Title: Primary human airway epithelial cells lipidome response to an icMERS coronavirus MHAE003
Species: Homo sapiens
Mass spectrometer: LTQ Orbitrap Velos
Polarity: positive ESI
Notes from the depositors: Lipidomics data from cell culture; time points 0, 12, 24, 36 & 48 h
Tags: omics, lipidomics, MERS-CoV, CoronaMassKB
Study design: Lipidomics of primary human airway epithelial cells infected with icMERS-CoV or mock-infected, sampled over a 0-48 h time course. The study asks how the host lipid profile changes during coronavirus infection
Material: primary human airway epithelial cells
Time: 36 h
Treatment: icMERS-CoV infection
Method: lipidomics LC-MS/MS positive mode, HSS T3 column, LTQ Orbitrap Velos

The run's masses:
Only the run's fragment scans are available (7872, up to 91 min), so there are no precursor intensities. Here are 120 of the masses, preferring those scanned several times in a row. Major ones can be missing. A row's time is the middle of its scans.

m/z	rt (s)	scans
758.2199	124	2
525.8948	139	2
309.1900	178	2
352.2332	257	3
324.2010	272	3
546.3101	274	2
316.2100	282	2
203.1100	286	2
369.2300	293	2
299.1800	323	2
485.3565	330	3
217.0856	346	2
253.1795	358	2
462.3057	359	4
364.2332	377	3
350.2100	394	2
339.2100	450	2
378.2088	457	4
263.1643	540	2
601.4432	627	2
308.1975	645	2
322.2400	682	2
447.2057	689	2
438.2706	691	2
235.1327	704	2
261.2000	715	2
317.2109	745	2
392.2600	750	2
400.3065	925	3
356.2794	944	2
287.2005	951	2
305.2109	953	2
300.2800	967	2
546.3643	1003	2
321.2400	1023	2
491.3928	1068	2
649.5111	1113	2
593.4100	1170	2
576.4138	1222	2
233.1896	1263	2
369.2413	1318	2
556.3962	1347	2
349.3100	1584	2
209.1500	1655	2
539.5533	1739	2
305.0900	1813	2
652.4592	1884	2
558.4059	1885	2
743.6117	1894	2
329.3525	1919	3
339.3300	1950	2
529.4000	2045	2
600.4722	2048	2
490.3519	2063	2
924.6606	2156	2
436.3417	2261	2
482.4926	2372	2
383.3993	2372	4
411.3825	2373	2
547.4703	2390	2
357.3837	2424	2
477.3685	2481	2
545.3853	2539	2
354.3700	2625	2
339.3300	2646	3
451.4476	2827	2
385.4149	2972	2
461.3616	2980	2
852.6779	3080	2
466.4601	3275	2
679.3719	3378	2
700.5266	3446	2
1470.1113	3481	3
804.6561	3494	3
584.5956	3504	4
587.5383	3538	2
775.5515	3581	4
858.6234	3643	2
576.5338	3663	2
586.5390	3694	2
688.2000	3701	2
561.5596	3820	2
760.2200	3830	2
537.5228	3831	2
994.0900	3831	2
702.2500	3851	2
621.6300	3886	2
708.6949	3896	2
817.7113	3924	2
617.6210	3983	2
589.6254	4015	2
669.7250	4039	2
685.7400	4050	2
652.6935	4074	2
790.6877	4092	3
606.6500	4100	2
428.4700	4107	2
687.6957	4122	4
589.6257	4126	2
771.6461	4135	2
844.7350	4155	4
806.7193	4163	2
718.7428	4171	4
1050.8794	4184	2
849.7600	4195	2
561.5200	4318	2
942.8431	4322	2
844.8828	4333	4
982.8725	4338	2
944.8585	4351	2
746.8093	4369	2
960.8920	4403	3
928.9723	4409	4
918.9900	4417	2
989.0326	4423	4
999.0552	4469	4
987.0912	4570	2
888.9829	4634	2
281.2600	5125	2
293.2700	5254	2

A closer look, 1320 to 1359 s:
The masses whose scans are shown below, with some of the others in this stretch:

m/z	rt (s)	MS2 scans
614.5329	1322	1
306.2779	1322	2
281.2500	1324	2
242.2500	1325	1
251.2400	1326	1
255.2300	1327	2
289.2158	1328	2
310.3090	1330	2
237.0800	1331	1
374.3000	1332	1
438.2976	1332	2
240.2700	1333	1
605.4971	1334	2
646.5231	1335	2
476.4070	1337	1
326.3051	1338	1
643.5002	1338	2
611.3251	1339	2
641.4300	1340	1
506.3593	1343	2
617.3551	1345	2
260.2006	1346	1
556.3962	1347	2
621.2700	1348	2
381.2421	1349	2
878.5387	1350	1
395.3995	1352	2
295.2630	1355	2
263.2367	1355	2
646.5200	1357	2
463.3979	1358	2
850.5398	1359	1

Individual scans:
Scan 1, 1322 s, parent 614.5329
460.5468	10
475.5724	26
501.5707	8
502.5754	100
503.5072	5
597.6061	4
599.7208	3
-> Reads as inorganic or metal-containing ion. A better scan would help confirm this. (p = 0.78)

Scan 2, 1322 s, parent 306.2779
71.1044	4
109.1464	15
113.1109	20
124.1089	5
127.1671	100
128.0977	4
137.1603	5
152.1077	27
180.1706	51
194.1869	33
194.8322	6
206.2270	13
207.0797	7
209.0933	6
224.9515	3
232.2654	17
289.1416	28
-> Composition C20H36NO+; not identified further. A better scan would help confirm this. Some main peaks are unassigned, so the spectrum may be mixed.

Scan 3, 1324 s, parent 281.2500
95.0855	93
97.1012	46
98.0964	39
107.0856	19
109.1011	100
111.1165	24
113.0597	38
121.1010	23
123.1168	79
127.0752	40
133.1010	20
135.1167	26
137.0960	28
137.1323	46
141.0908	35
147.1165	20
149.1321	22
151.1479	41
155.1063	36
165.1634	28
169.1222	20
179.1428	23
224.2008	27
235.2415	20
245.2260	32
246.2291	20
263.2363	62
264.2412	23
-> Not annotated.

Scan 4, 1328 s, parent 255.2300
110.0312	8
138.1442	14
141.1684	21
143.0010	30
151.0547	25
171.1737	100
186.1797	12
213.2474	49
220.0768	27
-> Best ion formula, uncertain: C16H31O2+. A better scan would help confirm this. Some main peaks are unassigned, so the spectrum may be mixed.

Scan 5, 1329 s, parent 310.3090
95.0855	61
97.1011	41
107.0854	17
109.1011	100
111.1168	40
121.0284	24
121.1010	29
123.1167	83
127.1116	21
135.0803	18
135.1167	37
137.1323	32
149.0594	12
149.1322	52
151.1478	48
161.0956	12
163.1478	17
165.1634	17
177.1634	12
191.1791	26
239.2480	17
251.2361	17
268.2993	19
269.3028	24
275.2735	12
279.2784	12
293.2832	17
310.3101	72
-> Best ion formula, uncertain: C20H40NO+. (p = 0.55).
Peaks:
- 95.0855: C7H11+
- 97.1011: C7H13+
- 107.0854: C8H11+
- 109.1011: C8H13+
- 111.1168: C8H15+
- 121.1010: C9H13+
- 123.1167: C9H15+
- 127.1116: C8H15O+
- 135.1167: C10H15+
- 137.1323: C10H17+
- 149.1322: C11H17+
- 151.1478: C11H19+
- 163.1478: C12H19+
- 165.1634: C12H21+
- 251.2361: C17H31O+
- 268.2993: C18H38N+
- 275.2735: C20H35+
- 293.2832: C20H37O+
- 310.3101: C20H40NO+ precursor

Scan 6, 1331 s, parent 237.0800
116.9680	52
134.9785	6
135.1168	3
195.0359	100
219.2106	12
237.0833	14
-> Reads as inorganic or metal-containing ion. (p = 0.93)

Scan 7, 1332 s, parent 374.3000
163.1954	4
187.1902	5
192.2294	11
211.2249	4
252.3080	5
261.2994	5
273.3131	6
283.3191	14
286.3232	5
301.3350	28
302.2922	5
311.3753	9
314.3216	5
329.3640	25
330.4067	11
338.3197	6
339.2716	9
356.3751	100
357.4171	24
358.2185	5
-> Best ion formula, uncertain: C22H41NNaO2+. Another ion of the same compound would help confirm this.

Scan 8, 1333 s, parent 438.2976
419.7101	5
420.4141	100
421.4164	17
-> Composition C21H45NO6P+; not identified further. A better scan would help confirm this. Some main peaks are unassigned, so the spectrum may be mixed.

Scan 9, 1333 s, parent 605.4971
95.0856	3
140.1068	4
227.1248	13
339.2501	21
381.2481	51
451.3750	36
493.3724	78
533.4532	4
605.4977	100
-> Reads as inorganic or metal-containing ion. A better scan would help confirm this. (p = 0.78)

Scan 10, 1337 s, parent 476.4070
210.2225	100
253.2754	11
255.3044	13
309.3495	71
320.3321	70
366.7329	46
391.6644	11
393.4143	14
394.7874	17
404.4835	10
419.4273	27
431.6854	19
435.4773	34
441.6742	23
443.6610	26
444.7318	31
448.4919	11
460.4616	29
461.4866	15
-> Candidate ion formulas, none certain: C30H54NO3+, score 0.18.

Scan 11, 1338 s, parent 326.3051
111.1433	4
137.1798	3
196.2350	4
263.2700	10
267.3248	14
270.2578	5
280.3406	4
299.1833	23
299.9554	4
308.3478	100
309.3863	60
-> Composition C20H40NO2+; not identified further. Some main peaks are unassigned, so the spectrum may be mixed.

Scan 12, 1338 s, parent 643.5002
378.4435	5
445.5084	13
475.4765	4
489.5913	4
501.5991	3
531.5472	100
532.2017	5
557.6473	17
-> Reads as inorganic or metal-containing ion. A better scan would help confirm this. (p = 0.78)

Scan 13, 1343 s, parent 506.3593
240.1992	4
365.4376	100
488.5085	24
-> Best ion formula, uncertain: C26H53NO6P+. Some main peaks are unassigned, so the spectrum may be mixed.

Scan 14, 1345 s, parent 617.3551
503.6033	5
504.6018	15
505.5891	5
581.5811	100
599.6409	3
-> Best ion formula, uncertain: C32H49N4O8+. Some main peaks are unassigned, so the spectrum may be mixed.

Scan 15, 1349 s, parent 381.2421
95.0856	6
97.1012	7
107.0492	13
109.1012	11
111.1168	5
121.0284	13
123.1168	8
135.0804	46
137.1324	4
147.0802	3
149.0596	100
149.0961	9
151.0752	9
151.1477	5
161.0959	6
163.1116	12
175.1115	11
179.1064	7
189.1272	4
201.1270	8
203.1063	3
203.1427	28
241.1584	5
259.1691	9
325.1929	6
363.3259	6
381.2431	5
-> Best ion formula, uncertain: C25H33O3+. (p = 0.89).
Peaks:
- 95.0856: C7H11+
- 97.1012: C7H13+
- 107.0492: C7H7O+
- 109.1012: C8H13+
- 111.1168: C8H15+
- 121.0284: C7H5O2+
- 123.1168: C9H15+
- 135.0804: C9H11O+
- 137.1324: C10H17+
- 149.0596: C9H9O2+
- 149.0961: C10H13O+
- 151.0752: C9H11O2+
- 151.1477: C11H19+
- 161.0959: C11H13O+
- 163.1116: C11H15O+
- 175.1115: C12H15O+
- 179.1064: C11H15O2+
- 189.1272: C13H17O+
- 201.1270: C14H17O+
- 203.1427: C14H19O+
- 241.1584: C17H21O+
- 259.1691: C17H23O2+
- 381.2431: C25H33O3+ precursor

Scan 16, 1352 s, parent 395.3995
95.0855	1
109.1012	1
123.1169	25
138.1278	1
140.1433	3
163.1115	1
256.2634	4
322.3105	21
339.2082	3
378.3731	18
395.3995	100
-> [M+H]+ of C25H50N2O; a weak lead is N-(2,2,6,6-tetramethylpiperidin-4-yl)hexadecanamide, CCCCCCCCCCCCCCCC(=O)NC1CC(C)(C)NC(C)(C)C1 or something close to it. (p = 0.65). Likely class: Fatty Acyls.
Peaks:
- 109.1012: C8H13+
- 123.1169: C9H15+
- 138.1278: C9H16N+
- 140.1433: C9H18N+
- 163.1115: C11H15O+
- 256.2634: C16H34NO+
- 322.3105: C21H40NO+
- 378.3731: C25H48NO+
- 395.3995: C25H51N2O+ precursor

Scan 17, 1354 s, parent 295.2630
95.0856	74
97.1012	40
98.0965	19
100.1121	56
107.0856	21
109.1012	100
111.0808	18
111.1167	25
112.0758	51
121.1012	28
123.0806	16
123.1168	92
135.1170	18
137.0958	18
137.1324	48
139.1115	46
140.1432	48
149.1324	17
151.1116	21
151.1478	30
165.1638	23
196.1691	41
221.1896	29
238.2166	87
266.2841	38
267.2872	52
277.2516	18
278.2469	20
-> Composition C19H35O2+; not identified further. (p = 0.98).
Peaks:
- 95.0856: C7H11+
- 97.1012: C7H13+
- 107.0856: C8H11+
- 109.1012: C8H13+
- 111.0808: C7H11O+
- 111.1167: C8H15+
- 121.1012: C9H13+
- 123.0806: C8H11O+
- 123.1168: C9H15+
- 135.1170: C10H15+
- 137.0958: C9H13O+
- 137.1324: C10H17+
- 139.1115: C9H15O+
- 149.1324: C11H17+
- 151.1116: C10H15O+
- 151.1478: C11H19+
- 165.1638: C12H21+
- 221.1896: C15H25O+
- 277.2516: C19H33O+

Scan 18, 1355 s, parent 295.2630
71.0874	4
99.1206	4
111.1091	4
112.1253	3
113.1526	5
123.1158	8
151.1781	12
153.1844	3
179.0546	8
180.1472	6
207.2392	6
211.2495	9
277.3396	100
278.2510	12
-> Composition C19H35O2+; not identified further. A better scan would help confirm this. Some main peaks are unassigned, so the spectrum may be mixed.

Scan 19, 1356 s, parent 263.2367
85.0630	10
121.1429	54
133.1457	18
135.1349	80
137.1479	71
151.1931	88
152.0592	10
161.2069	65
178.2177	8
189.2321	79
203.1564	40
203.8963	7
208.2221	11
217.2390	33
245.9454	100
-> Composition C18H31O+; not identified further. A better scan would help confirm this. Some main peaks are unassigned, so the spectrum may be mixed.

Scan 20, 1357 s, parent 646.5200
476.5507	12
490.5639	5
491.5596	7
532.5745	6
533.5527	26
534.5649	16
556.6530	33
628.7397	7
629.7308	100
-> Reads as inorganic or metal-containing ion. A better scan would help confirm this. (p = 0.78)

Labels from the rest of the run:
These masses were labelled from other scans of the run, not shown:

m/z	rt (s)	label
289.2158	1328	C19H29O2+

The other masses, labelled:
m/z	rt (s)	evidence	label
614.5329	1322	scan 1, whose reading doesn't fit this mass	unknown
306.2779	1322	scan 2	probably C20H36NO+ (the spectrum may be mixed)
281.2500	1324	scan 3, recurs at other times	unknown (perhaps background, or a peak's tail)
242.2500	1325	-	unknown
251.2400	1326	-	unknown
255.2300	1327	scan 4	tentatively C16H31O2+ (the spectrum may be mixed)
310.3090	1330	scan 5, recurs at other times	tentatively C20H40NO+ (perhaps background, or a peak's tail)
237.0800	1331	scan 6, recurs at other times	probably an inorganic or metal-containing ion (perhaps background, or a peak's tail)
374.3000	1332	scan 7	tentatively C22H41NNaO2+
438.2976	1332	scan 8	probably C21H45NO6P+ (the spectrum may be mixed)
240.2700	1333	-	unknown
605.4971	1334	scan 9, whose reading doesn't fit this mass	unknown
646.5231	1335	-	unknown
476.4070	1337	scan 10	unknown
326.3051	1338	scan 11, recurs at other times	probably C20H40NO2+ (the spectrum may be mixed) (perhaps background, or a peak's tail)
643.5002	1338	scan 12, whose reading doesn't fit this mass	unknown
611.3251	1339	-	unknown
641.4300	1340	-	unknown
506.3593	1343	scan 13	tentatively C26H53NO6P+ (the spectrum may be mixed)
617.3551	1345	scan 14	tentatively C32H49N4O8+ (the spectrum may be mixed)
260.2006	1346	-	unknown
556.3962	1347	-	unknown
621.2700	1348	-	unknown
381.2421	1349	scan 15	tentatively C25H33O3+
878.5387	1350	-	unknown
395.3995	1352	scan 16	tentatively N-(2,2,6,6-tetramethylpiperidin-4-yl)hexadecanamide or an isomer, C25H50N2O [M+H]+, usually a lab contaminant
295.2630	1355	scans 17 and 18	C19H35O2+
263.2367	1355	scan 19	probably C18H31O+ (the spectrum may be mixed)
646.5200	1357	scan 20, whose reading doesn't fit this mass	unknown
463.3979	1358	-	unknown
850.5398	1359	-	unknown